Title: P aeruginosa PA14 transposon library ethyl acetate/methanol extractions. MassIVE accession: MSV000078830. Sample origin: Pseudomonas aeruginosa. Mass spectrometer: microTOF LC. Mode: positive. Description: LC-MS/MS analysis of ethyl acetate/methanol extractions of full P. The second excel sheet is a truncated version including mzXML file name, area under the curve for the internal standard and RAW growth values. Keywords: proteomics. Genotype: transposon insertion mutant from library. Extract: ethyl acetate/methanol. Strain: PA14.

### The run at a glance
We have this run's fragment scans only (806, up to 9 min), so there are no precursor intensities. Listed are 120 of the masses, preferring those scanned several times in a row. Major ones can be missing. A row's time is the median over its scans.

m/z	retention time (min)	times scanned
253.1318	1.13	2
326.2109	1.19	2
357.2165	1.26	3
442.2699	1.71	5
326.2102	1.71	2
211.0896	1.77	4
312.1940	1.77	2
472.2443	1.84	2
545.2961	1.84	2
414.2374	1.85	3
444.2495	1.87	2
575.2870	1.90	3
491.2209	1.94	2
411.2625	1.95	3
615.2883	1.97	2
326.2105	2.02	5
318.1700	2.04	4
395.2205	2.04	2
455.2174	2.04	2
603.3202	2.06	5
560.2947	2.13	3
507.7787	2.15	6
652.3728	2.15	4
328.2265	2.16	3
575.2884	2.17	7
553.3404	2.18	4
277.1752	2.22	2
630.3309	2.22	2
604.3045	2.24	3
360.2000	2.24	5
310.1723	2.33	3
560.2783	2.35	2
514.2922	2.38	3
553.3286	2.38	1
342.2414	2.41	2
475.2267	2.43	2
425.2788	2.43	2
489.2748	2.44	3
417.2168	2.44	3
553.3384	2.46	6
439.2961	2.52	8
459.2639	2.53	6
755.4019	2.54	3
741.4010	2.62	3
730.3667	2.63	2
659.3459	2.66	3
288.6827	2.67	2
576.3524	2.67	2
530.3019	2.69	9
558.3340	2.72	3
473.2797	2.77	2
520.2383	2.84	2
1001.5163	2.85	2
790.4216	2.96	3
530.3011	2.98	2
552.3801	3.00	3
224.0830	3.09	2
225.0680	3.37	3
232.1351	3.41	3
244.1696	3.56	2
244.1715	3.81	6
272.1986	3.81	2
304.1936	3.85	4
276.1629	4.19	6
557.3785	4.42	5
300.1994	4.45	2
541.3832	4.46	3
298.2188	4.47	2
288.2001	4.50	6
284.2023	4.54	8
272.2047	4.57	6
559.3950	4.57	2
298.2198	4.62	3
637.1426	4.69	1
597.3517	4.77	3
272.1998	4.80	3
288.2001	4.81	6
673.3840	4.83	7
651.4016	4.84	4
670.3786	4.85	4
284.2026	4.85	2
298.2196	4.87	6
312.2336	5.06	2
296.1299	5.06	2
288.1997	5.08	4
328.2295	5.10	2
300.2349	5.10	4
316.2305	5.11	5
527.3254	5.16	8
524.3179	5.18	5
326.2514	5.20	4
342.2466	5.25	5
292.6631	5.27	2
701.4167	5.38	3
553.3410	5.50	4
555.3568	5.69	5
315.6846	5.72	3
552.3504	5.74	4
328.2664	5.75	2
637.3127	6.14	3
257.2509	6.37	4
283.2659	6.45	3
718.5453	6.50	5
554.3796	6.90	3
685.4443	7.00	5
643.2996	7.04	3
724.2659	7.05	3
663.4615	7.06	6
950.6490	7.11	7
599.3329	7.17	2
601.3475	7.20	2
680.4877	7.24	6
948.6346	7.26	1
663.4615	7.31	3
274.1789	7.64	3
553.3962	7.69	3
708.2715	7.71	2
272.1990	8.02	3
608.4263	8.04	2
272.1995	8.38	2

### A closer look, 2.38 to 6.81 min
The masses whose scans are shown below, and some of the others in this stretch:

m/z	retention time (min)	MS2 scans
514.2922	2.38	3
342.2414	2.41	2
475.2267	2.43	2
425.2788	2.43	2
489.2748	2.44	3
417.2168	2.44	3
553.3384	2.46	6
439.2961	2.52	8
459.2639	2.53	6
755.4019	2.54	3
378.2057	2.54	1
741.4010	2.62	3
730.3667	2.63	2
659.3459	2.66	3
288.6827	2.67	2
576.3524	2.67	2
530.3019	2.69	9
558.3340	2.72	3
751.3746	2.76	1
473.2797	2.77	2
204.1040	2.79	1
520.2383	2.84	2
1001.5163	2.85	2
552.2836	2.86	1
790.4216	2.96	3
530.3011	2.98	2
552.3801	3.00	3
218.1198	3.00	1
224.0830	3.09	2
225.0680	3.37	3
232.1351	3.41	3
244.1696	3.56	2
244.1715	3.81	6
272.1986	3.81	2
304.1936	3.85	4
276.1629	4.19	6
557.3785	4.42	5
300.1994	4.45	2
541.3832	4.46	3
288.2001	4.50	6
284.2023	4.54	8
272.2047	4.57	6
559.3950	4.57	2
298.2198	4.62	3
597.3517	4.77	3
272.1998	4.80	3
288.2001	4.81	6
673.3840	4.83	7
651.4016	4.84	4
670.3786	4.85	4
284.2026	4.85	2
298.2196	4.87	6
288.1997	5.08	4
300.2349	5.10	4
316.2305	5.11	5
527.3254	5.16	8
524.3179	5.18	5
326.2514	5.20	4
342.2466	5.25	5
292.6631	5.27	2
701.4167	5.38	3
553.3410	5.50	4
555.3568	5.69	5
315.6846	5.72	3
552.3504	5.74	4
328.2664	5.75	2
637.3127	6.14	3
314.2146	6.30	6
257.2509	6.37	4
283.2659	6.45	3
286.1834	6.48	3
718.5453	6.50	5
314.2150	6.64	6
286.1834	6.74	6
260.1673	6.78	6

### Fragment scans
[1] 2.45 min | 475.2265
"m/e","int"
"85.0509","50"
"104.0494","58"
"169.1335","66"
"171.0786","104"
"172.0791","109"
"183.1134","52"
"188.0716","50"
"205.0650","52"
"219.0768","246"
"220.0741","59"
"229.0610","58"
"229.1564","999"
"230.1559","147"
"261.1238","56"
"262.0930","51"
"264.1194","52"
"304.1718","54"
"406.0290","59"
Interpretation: Likely formula C20H34N4O7S ([M+H]+, ion C20H35N4O7S+). A better scan would help confirm this.
Structure candidates for C20H34N4O7S [M+H]+, most likely first:
CCC(C)C(NC(=O)C1CCCN1C(=O)C(CCSC)NC(=O)C(N)CC(=O)O)C(=O)O (in silico) 0.08
CSCCC(NC(=O)C(N)CC(=O)O)C(=O)N1CCCC1C(=O)NC(CC(C)C)C(=O)O (in silico) 0.03
not listed 0.89
Assigned peaks:
104.0494 C7H6N+
169.1335 C9H17N2O+
172.0791 C8H14NOS+
183.1134 C9H15N2O2+
188.0716 C11H10NO2+
219.0768 C11H11N2O3+
262.0930 C10H16NO7+

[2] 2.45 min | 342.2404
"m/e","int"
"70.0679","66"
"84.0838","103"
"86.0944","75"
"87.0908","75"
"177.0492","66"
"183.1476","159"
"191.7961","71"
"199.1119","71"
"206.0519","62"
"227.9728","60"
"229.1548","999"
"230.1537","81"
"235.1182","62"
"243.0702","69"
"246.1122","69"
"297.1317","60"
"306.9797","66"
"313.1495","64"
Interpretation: Ion formula probably C17H32N3O4+.
Assigned peaks:
87.0908 C4H11N2+
183.1476 C10H19N2O+ (C7H13NO3 lost)
199.1119 C14H15O+
229.1548 C11H21N2O3+ (C6H11NO lost)
230.1537 C15H20NO+

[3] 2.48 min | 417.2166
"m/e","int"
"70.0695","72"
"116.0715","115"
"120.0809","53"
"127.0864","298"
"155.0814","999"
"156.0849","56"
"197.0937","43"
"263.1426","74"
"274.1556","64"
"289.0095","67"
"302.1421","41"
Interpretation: Likely formula C21H28N4O5 ([M+H]+, ion C21H29N4O5+). A better scan would help confirm this.
Structure candidates for C21H28N4O5 [M+H]+, most likely first:
NC(Cc1ccccc1)C(=O)N1CCCC1C(=O)NCC(=O)N1CCCC1C(=O)O 0.05
NCC(=O)N1CCCC1C(=O)NC(Cc1ccccc1)C(=O)N1CCCC1C(=O)O (in silico) 0.04
O=C(CNC(=O)C1CCCN1)NC(Cc1ccccc1)C(=O)N1CCCC1C(=O)O (in silico) 0.03
not listed 0.88
Assigned peaks:
116.0715 C5H10NO2+
120.0809 C8H10N+
127.0864 C6H11N2O+
155.0814 C7H11N2O2+
263.1426 C19H19O+ (C2H10N4O4 lost)
274.1556 C15H20N3O2+ (C6H9NO3 lost)

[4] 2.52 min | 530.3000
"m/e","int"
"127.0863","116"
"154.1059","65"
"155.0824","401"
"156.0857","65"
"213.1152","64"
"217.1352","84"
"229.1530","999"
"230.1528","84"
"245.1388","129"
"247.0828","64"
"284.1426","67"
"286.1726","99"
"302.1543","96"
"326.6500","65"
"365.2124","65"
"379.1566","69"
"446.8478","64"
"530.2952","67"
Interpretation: [M+H]+ of C27H39N5O6; a weak lead is CCC(C)C(NC(=O)C1CCCN1C(=O)CNC(=O)C1CCCN1C(=O)C(N)Cc1ccccc1)C(=O)O or something close to it. Class: Polypeptides. A better scan would help confirm this.
Structure candidates for C27H39N5O6 [M+H]+, most likely first:
CCC(C)C(NC(=O)C1CCCN1C(=O)CNC(=O)C1CCCN1C(=O)C(N)Cc1ccccc1)C(=O)O 0.33
CC(C)CC(NC(=O)C1CCCN1C(=O)CNC(=O)C1CCCN1C(=O)C(N)Cc1ccccc1)C(=O)O (in silico) 0.07
CCC(C)C(NC(=O)C1CCCN1C(=O)C(Cc1ccccc1)NC(=O)C1CCCN1C(=O)CN)C(=O)O 0.03
not listed 0.57
Assigned peaks:
127.0863 C6H11N2O+
155.0824 C7H11N2O2+
217.1352 C13H17N2O+
229.1530 C11H21N2O3+
230.1528 C15H20NO+
247.0828 C11H11N4O3+
365.2124 C24H29O3+ (C3H11N5O3 lost)
530.2952 C27H40N5O6+ (precursor)

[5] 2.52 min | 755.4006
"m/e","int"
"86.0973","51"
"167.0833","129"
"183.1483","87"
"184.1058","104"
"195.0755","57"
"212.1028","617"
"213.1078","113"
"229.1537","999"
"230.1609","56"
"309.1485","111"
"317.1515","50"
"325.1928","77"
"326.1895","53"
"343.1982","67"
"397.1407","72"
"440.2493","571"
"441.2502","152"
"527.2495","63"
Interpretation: Likely formula C33H54N8O12 ([M+H]+, ion C33H55N8O12+).
Assigned peaks:
86.0973 C5H12N+
167.0833 C8H11N2O2+
183.1483 C10H19N2O+
212.1028 C9H14N3O3+
230.1609 C9H20N5O2+

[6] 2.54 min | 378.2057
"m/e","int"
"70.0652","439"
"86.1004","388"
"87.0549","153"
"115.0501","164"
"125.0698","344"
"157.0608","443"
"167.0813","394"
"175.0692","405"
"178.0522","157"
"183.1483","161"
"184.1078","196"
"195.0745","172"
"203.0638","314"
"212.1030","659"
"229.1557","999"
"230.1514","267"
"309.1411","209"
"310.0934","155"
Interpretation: Ion formula probably C19H28N3O5+. A better scan would help confirm this.
Assigned peaks:
70.0652 C4H8N+
87.0549 C3H7N2O+
115.0501 C4H7N2O2+
125.0698 C6H9N2O+
157.0608 C6H9N2O3+
167.0813 C8H11N2O2+
175.0692 C6H11N2O4+
183.1483 C10H19N2O+ (C9H9NO4 lost)
184.1078 C8H14N3O2+ (C11H14O3 lost)
195.0745 C9H11N2O3+ (C10H17NO2 lost)
203.0638 C7H11N2O5+ (C12H17N lost)
212.1030 C9H14N3O3+ (C10H14O2 lost)
229.1557 C11H21N2O3+ (C8H7NO2 lost)
309.1411 C15H21N2O5+ (C4H7N lost)

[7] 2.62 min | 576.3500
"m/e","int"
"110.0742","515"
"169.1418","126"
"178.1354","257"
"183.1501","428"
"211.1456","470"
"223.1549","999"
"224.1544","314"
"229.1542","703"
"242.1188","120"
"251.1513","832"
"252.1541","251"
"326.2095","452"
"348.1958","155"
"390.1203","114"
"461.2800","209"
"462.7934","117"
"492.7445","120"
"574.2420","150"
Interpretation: Ion formula probably C28H46N7O6+.
Structure candidates for C28H45N7O6 [M+H]+, most likely first:
CC(C)CC(NC(=O)C1CCCN1C(=O)C(CC(C)C)NC(=O)C(N)Cc1cnc[nH]1)C(=O)N1CCCC1C(=O)O 0.11
CC(C)CC(N)C(=O)NC(Cc1cnc[nH]1)C(=O)N1CCCC1C(=O)NC(CC(C)C)C(=O)N1CCCC1C(=O)O (in silico) 0.09
CCC(C)C(NC(=O)C1CCCN1C(=O)C(NC(=O)C(N)Cc1cnc[nH]1)C(C)CC)C(=O)N1CCCC1C(=O)O (in silico) 0.03
not listed 0.77
Assigned peaks:
183.1501 C10H19N2O+
229.1542 C11H21N2O3+
461.2800 C24H37N4O5+ (C4H9N3O lost)

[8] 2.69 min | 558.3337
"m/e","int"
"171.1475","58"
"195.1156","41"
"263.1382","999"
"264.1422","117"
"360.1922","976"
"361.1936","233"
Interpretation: [M+H]+ of C29H43N5O6; probably CC(C)C(N)C(=O)NC(C(=O)N1CCCC1C(=O)N1CCCC1C(=O)NC(Cc1ccccc1)C(=O)O)C(C)C or a near isomer. Class: Polypeptides.
Assigned peaks:
195.1156 C15H15+
263.1382 C14H19N2O3+
360.1922 C19H26N3O4+ (C10H18N2O2 lost)

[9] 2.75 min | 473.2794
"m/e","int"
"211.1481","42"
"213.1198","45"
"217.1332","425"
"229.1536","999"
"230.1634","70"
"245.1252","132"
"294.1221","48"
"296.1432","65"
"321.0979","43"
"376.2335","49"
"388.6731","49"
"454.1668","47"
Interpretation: Likely formula C25H36N4O5 ([M+H]+, ion C25H37N4O5+). Class: Polypeptides. A better scan would help confirm this.
Structure candidates for C25H36N4O5 [M+H]+, most likely first:
CCC(C)C(NC(=O)C1CCCN1C(=O)C(Cc1ccccc1)NC(=O)C1CCCN1)C(=O)O (in silico) 0.17
CC(C)CC(NC(=O)C1CCCN1C(=O)C(Cc1ccccc1)NC(=O)C1CCCN1)C(=O)O (in silico) 0.03
not listed 0.80
Assigned peaks:
211.1481 C16H19+
213.1198 C5H17N4O5+
217.1332 C13H17N2O+
229.1536 C11H21N2O3+
230.1634 C14H20N3+
245.1252 C9H17N4O4+
296.1432 C22H18N+

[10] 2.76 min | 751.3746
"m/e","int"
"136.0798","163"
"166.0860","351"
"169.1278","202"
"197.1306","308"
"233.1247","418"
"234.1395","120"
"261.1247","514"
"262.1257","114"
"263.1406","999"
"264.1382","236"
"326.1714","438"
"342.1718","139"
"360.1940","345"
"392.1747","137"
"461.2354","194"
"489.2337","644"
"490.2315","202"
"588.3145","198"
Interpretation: [M+H]+ of C38H50N6O10; a weak lead is CC(C)C(NC(=O)C1CCCN1C(=O)C(N)Cc1ccc(O)cc1)C(=O)NC(CCC(=O)O)C(=O)N1CCCC1C(=O)NC(Cc1ccccc1)C(=O)O or something close to it. A better scan would help confirm this.
Assigned peaks:
166.0860 C9H12NO2+
233.1247 C8H17N4O4+
264.1382 C18H18NO+

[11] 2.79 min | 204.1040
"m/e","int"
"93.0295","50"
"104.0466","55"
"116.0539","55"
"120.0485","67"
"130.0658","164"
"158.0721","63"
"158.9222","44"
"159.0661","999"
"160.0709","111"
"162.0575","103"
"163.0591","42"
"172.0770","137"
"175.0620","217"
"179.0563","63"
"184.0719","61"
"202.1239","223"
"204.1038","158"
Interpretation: Ion formula probably C12H14NO2+.
Structure candidates for C12H13NO2 [M+H]+, most likely first:
1-hydroxy-2-propylquinolin-4-one, CCCc1cc(=O)c2ccccc2n1O 0.46
not listed 0.54
Assigned peaks:
130.0658 C9H8N+ (C3H6O2 lost)
172.0770 C11H10NO+ (CH4O lost)
204.1038 C12H14NO2+ (precursor)

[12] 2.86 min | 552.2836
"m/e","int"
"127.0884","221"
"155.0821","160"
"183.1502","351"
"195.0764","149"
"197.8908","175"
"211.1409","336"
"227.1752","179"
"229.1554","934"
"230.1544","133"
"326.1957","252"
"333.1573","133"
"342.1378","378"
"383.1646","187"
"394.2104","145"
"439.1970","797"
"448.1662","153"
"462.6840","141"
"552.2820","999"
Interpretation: [M+Na]+ of C27H39N5O6; a weak lead is CCC(C)C(NC(=O)C1CCCN1C(=O)CNC(=O)C1CCCN1C(=O)C(N)Cc1ccccc1)C(=O)O or something close to it. Class: Polypeptides. Another ion of the same compound would help confirm this.
Assigned peaks:
127.0884 C6H11N2O+
183.1502 C10H19N2O+
230.1544 C15H20NO+
552.2820 C27H39N5NaO6+ (precursor)

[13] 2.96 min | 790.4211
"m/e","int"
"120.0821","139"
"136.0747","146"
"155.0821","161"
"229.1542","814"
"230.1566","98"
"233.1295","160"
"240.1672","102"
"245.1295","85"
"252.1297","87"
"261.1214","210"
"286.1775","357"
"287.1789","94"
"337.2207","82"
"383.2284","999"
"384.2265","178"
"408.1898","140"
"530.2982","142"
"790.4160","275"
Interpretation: [M+H]+ of C41H55N7O9; probably CCC(C)C(NC(=O)C1CCCN1C(=O)CNC(=O)C1CCCN1C(=O)C(Cc1ccccc1)NC(=O)C1CCCN1C(=O)C(N)Cc1ccc(O)cc1)C(=O)O or a near isomer.
Assigned peaks:
120.0821 C8H10N+
136.0747 C8H10NO+
155.0821 C7H11N2O2+
229.1542 C11H21N2O3+
233.1295 C13H17N2O2+
240.1672 C7H22N5O4+
252.1297 C7H18N5O5+
790.4160 C41H56N7O9+ (precursor)

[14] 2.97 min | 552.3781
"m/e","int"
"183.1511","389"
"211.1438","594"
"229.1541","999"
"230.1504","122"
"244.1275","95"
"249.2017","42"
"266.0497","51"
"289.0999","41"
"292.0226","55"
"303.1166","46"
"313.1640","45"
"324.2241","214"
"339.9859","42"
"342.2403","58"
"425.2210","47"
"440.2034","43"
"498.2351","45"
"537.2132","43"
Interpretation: Ion formula probably C28H50N5O6+.
Structure candidates for C28H49N5O6 [M+H]+, most likely first:
CCC(C)C(N)C(=O)N1CCCC1C(=O)NC(C(=O)N1CCCC1C(=O)NC(C(=O)O)C(C)CC)C(C)CC (in silico) 0.18
not listed 0.82
Assigned peaks:
183.1511 C10H19N2O+
211.1438 C11H19N2O2+
229.1541 C11H21N2O3+
230.1504 C10H20N3O3+
266.0497 C9H8N5O5+
303.1166 C24H15+
313.1640 C16H25O6+
324.2241 C12H30N5O5+

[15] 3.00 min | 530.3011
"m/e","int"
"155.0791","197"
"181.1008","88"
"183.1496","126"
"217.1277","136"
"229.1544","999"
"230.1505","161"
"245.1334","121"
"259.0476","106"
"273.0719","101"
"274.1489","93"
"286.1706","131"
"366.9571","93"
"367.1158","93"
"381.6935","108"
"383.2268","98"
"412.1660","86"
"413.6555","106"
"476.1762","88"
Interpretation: [M+H]+ of C27H39N5O6; a weak lead is CCC(C)C(NC(=O)C1CCCN1C(=O)CNC(=O)C1CCCN1C(=O)C(N)Cc1ccccc1)C(=O)O or something close to it. Class: Polypeptides. A better scan would help confirm this.
Structure candidates for C27H39N5O6 [M+H]+, most likely first:
CCC(C)C(NC(=O)C1CCCN1C(=O)CNC(=O)C1CCCN1C(=O)C(N)Cc1ccccc1)C(=O)O 0.33
CC(C)CC(NC(=O)C1CCCN1C(=O)CNC(=O)C1CCCN1C(=O)C(N)Cc1ccccc1)C(=O)O (in silico) 0.07
CCC(C)C(NC(=O)C1CCCN1C(=O)C(Cc1ccccc1)NC(=O)C1CCCN1C(=O)CN)C(=O)O 0.03
not listed 0.57
Assigned peaks:
181.1008 C14H13+
183.1496 C10H19N2O+
217.1277 C8H17N4O3+
229.1544 C11H21N2O3+
230.1505 C10H20N3O3+
245.1334 C19H17+
274.1489 C10H20N5O4+
286.1706 C8H24N5O6+

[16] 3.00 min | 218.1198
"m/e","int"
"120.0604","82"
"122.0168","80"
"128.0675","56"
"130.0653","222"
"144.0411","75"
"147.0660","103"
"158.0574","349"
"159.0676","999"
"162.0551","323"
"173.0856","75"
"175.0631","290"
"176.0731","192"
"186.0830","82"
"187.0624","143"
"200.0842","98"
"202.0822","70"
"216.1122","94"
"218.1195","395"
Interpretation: Likely formula C13H15NO2 ([M+H]+, ion C13H16NO2+). A better scan would help confirm this.
Structure candidates for C13H15NO2 [M+H]+, most likely first:
2-butyl-1-hydroxyquinolin-4-one, CCCCc1cc(=O)c2ccccc2n1O 0.10
CC(C)Cc1cc(=O)c2ccccc2n1O (in silico) 0.04
not listed 0.86
Assigned peaks:
130.0653 C9H8N+ (C4H8O2 lost)
162.0551 C9H8NO2+ (C4H8 lost)

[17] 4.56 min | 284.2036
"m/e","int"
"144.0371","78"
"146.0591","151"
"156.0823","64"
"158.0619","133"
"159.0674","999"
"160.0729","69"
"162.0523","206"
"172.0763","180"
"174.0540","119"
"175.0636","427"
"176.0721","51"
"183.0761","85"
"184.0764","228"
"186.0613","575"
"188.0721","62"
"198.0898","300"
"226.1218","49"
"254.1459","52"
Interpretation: Likely formula C19H25NO ([M+H]+, ion C19H26NO+).
Assigned peaks:
146.0591 C9H8NO+ (C10H18 lost)
156.0823 C11H10N+ (C8H16O lost)
172.0763 C11H10NO+ (C8H16 lost)
184.0764 C12H10NO+ (C7H16 lost)
198.0898 C13H12NO+ (C6H14 lost)
226.1218 C15H16NO+ (C4H10 lost)

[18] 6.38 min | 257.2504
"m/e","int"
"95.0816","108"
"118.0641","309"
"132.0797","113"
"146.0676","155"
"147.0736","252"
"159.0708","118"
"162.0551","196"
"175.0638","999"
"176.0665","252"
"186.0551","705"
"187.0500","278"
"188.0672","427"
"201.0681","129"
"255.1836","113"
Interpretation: Ion formula probably C16H33O2+. A better scan would help confirm this. Much of the strong signal is not assigned to this ion.

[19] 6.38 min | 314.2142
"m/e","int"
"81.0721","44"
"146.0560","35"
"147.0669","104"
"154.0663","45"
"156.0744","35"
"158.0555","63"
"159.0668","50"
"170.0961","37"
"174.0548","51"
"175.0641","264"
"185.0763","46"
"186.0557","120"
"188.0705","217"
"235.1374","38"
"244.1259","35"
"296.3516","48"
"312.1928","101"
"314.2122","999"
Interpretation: Likely formula C20H27NO2 ([M+H]+, ion C20H28NO2+).
Structure candidates for C20H27NO2 [M+H]+, most likely first:
1-hydroxy-2-[(Z)-undec-4-enyl]quinolin-4-one, CCCCCCC=CCCCc1cc(=O)c2ccccc2n1O 0.21
not listed 0.79
Assigned peaks:
154.0663 C11H8N+ (C9H20O2 lost)
170.0961 C12H12N+ (C8H16O2 lost)
174.0548 C10H8NO2+ (C10H20 lost)
186.0557 C11H8NO2+ (C9H20 lost)
188.0705 C11H10NO2+ (C9H18 lost)
314.2122 C20H28NO2+ (precursor)

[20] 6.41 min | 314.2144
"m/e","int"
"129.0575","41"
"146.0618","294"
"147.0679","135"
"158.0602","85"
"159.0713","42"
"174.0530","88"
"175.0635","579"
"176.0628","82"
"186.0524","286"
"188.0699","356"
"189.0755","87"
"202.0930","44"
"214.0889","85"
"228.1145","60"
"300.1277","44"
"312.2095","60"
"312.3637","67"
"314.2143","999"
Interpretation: Likely metal adduct ion.

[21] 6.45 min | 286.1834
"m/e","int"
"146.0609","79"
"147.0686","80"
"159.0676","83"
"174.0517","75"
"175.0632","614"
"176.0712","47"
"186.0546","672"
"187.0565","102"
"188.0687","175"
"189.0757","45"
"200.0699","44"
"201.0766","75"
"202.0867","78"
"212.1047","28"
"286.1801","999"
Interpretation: Likely calcium adduct ion: CaC15H29NNa+.

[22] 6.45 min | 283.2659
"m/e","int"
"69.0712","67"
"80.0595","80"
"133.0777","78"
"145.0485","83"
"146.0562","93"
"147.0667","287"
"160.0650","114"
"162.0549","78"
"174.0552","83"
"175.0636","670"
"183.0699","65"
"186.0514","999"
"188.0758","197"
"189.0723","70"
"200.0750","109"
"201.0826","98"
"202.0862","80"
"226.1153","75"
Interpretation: Ion formula probably C18H35O2+. A better scan would help confirm this. Much of the strong signal is not assigned to this ion.

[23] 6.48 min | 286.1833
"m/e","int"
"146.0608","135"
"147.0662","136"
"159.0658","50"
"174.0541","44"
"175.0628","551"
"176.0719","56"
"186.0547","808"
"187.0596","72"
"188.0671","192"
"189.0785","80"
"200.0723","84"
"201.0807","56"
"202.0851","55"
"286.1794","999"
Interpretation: Likely calcium adduct ion: CaC15H29NNa+.

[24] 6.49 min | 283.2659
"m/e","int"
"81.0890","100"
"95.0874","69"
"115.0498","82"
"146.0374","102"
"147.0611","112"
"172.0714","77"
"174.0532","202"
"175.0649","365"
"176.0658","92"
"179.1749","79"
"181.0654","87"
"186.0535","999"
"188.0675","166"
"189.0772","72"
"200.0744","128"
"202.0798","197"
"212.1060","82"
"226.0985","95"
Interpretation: Ion formula probably C18H35O2+. A better scan would help confirm this. Much of the strong signal is not assigned to this ion.

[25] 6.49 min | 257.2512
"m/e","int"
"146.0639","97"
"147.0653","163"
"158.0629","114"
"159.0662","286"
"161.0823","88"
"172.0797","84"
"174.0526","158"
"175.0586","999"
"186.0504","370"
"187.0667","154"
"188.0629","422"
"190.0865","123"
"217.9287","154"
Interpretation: Ion formula probably C16H33O2+. A better scan would help confirm this. Much of the strong signal is not assigned to this ion.

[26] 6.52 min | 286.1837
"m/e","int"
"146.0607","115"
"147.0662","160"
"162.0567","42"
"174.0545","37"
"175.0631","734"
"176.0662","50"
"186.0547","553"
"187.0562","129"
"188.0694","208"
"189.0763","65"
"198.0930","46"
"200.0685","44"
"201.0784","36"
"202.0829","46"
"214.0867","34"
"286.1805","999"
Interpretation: Likely calcium adduct ion: CaC15H29NNa+.

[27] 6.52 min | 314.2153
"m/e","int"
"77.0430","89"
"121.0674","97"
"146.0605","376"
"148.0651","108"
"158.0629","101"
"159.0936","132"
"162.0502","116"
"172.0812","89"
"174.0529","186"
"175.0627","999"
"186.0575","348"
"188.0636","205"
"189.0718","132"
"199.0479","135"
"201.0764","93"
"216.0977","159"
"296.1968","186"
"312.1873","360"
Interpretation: Ion formula probably C20H28NO2+. A better scan would help confirm this.

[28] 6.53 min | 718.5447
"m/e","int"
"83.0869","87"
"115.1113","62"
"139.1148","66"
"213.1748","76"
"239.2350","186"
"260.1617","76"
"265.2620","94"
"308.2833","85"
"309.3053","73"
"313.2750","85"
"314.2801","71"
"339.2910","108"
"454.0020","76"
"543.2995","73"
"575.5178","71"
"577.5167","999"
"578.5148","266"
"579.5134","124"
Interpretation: Likely formula C39H76NO8P ([M+H]+, ion C39H77NO8P+).
Assigned peaks:
83.0869 C6H11+
115.1113 C7H15O+
239.2350 C16H31O+
313.2750 C19H37O3+
339.2910 C21H39O3+
577.5167 C37H69O4+ (C2H8NO4P lost)
578.5148 C36H68NO4+ (C3H9O4P lost)
579.5134 C33H72O5P+ (C6H5NO3 lost)

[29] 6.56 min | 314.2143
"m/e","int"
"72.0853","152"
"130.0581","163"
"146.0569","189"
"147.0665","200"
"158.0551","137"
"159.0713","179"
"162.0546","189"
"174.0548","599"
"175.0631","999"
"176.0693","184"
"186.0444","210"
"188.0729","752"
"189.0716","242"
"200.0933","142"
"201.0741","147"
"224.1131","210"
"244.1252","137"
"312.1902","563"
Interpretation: Ion formula probably C20H28NO2+.

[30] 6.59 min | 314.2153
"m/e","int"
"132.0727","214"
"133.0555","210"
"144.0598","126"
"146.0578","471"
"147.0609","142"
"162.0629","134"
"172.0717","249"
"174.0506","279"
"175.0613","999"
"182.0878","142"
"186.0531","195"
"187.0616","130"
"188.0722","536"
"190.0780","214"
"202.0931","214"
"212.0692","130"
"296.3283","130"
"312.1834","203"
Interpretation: Ion formula probably C20H28NO2+. A better scan would help confirm this.

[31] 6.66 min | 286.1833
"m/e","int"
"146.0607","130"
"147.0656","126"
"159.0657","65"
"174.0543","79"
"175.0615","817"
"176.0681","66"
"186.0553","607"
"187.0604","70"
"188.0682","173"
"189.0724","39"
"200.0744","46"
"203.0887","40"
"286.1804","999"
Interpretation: Likely calcium adduct ion: CaC15H29NNa+.

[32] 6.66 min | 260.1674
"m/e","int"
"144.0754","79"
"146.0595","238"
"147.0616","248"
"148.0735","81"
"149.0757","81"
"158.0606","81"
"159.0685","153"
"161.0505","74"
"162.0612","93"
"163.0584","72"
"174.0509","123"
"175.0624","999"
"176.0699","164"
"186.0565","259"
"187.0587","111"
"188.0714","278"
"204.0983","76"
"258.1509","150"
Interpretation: Likely formula C16H21NO2 ([M+H]+, ion C16H22NO2+).
Structure candidates for C16H21NO2 [M+H]+, most likely first:
2-heptyl-3-hydroxy-4(1H)-Quinolone, CCCCCCCc1nc2ccccc2c(O)c1O 0.36
not listed 0.64
Assigned peaks:
146.0595 C9H8NO+ (C7H14O lost)
158.0606 C10H8NO+ (C6H14O lost)
176.0699 C10H10NO2+ (C6H12 lost)
188.0714 C11H10NO2+ (C5H12 lost)

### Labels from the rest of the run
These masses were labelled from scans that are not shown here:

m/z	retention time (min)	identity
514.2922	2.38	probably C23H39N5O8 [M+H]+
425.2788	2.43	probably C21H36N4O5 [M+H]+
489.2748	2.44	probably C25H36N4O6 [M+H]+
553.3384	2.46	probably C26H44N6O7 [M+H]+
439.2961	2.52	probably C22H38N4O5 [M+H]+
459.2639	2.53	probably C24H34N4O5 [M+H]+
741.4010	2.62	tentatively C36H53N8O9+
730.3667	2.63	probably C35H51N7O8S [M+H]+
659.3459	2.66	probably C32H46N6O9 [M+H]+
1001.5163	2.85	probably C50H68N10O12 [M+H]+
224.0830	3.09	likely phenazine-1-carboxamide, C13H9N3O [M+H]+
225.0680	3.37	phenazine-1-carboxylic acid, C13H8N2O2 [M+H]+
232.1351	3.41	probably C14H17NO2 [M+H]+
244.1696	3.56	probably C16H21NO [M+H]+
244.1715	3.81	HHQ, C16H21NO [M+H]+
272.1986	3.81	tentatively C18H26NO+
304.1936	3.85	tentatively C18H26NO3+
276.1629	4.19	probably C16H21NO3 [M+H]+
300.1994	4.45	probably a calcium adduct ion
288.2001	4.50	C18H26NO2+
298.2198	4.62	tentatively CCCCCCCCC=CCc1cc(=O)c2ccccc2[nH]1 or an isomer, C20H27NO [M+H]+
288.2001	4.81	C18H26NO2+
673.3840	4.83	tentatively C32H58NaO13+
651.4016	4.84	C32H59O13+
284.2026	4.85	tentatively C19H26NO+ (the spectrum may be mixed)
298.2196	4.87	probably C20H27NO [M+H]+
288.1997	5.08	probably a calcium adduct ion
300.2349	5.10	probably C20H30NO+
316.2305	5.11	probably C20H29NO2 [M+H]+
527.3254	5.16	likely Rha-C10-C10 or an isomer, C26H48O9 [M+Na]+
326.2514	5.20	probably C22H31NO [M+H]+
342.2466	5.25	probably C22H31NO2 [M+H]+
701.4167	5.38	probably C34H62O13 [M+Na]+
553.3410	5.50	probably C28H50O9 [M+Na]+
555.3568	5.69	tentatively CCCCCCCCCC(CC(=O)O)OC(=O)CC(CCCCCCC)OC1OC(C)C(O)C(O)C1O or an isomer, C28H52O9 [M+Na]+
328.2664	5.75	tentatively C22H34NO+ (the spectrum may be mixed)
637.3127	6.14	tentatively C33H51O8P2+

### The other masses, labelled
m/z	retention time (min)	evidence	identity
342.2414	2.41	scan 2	tentatively C17H32N3O4+
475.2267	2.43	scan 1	probably C20H34N4O7S [M+H]+
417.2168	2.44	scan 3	probably C21H28N4O5 [M+H]+
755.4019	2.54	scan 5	probably C33H54N8O12 [M+H]+
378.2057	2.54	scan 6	tentatively C19H28N3O5+
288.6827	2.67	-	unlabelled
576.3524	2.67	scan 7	tentatively C28H46N7O6+
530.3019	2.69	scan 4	tentatively CCC(C)C(NC(=O)C1CCCN1C(=O)CNC(=O)C1CCCN1C(=O)C(N)Cc1ccccc1)C(=O)O or an isomer, C27H39N5O6 [M+H]+
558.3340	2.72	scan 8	likely CC(C)C(N)C(=O)NC(C(=O)N1CCCC1C(=O)N1CCCC1C(=O)NC(Cc1ccccc1)C(=O)O)C(C)C or an isomer, C29H43N5O6 [M+H]+
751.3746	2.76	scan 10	tentatively CC(C)C(NC(=O)C1CCCN1C(=O)C(N)Cc1ccc(O)cc1)C(=O)NC(CCC(=O)O)C(=O)N1CCCC1C(=O)NC(Cc1ccccc1)C(=O)O or an isomer, C38H50N6O10 [M+H]+
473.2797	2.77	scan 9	probably C25H36N4O5 [M+H]+
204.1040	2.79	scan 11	tentatively C12H14NO2+
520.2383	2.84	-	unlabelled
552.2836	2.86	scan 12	tentatively CCC(C)C(NC(=O)C1CCCN1C(=O)CNC(=O)C1CCCN1C(=O)C(N)Cc1ccccc1)C(=O)O or an isomer, C27H39N5O6 [M+Na]+
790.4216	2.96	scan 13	likely CCC(C)C(NC(=O)C1CCCN1C(=O)CNC(=O)C1CCCN1C(=O)C(Cc1ccccc1)NC(=O)C1CCCN1C(=O)C(N)Cc1ccc(O)cc1)C(=O)O or an isomer, C41H55N7O9 [M+H]+
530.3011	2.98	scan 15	tentatively CCC(C)C(NC(=O)C1CCCN1C(=O)CNC(=O)C1CCCN1C(=O)C(N)Cc1ccccc1)C(=O)O or an isomer, C27H39N5O6 [M+H]+
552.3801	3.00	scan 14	tentatively C28H50N5O6+
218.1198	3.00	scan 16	probably C13H15NO2 [M+H]+
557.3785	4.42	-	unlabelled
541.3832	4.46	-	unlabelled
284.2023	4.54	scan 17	probably C19H25NO [M+H]+
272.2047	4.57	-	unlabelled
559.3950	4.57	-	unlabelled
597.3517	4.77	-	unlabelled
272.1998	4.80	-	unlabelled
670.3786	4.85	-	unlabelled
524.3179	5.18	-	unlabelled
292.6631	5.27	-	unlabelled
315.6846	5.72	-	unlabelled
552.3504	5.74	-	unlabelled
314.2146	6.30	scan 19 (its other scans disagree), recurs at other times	probably C20H27NO2 [M+H]+ (perhaps background, or a peak's tail)
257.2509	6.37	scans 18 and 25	tentatively C16H33O2+ (the spectrum may be mixed)
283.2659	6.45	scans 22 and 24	tentatively C18H35O2+ (the spectrum may be mixed)
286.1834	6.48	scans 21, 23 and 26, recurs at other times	probably a calcium adduct ion (perhaps background, or a peak's tail)
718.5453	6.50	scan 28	probably C39H76NO8P [M+H]+
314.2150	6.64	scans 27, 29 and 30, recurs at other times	tentatively C20H28NO2+ (perhaps background, or a peak's tail)
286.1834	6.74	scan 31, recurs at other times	probably a calcium adduct ion (perhaps background, or a peak's tail)
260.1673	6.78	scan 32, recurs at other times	probably C16H21NO2 [M+H]+ (perhaps background, or a peak's tail)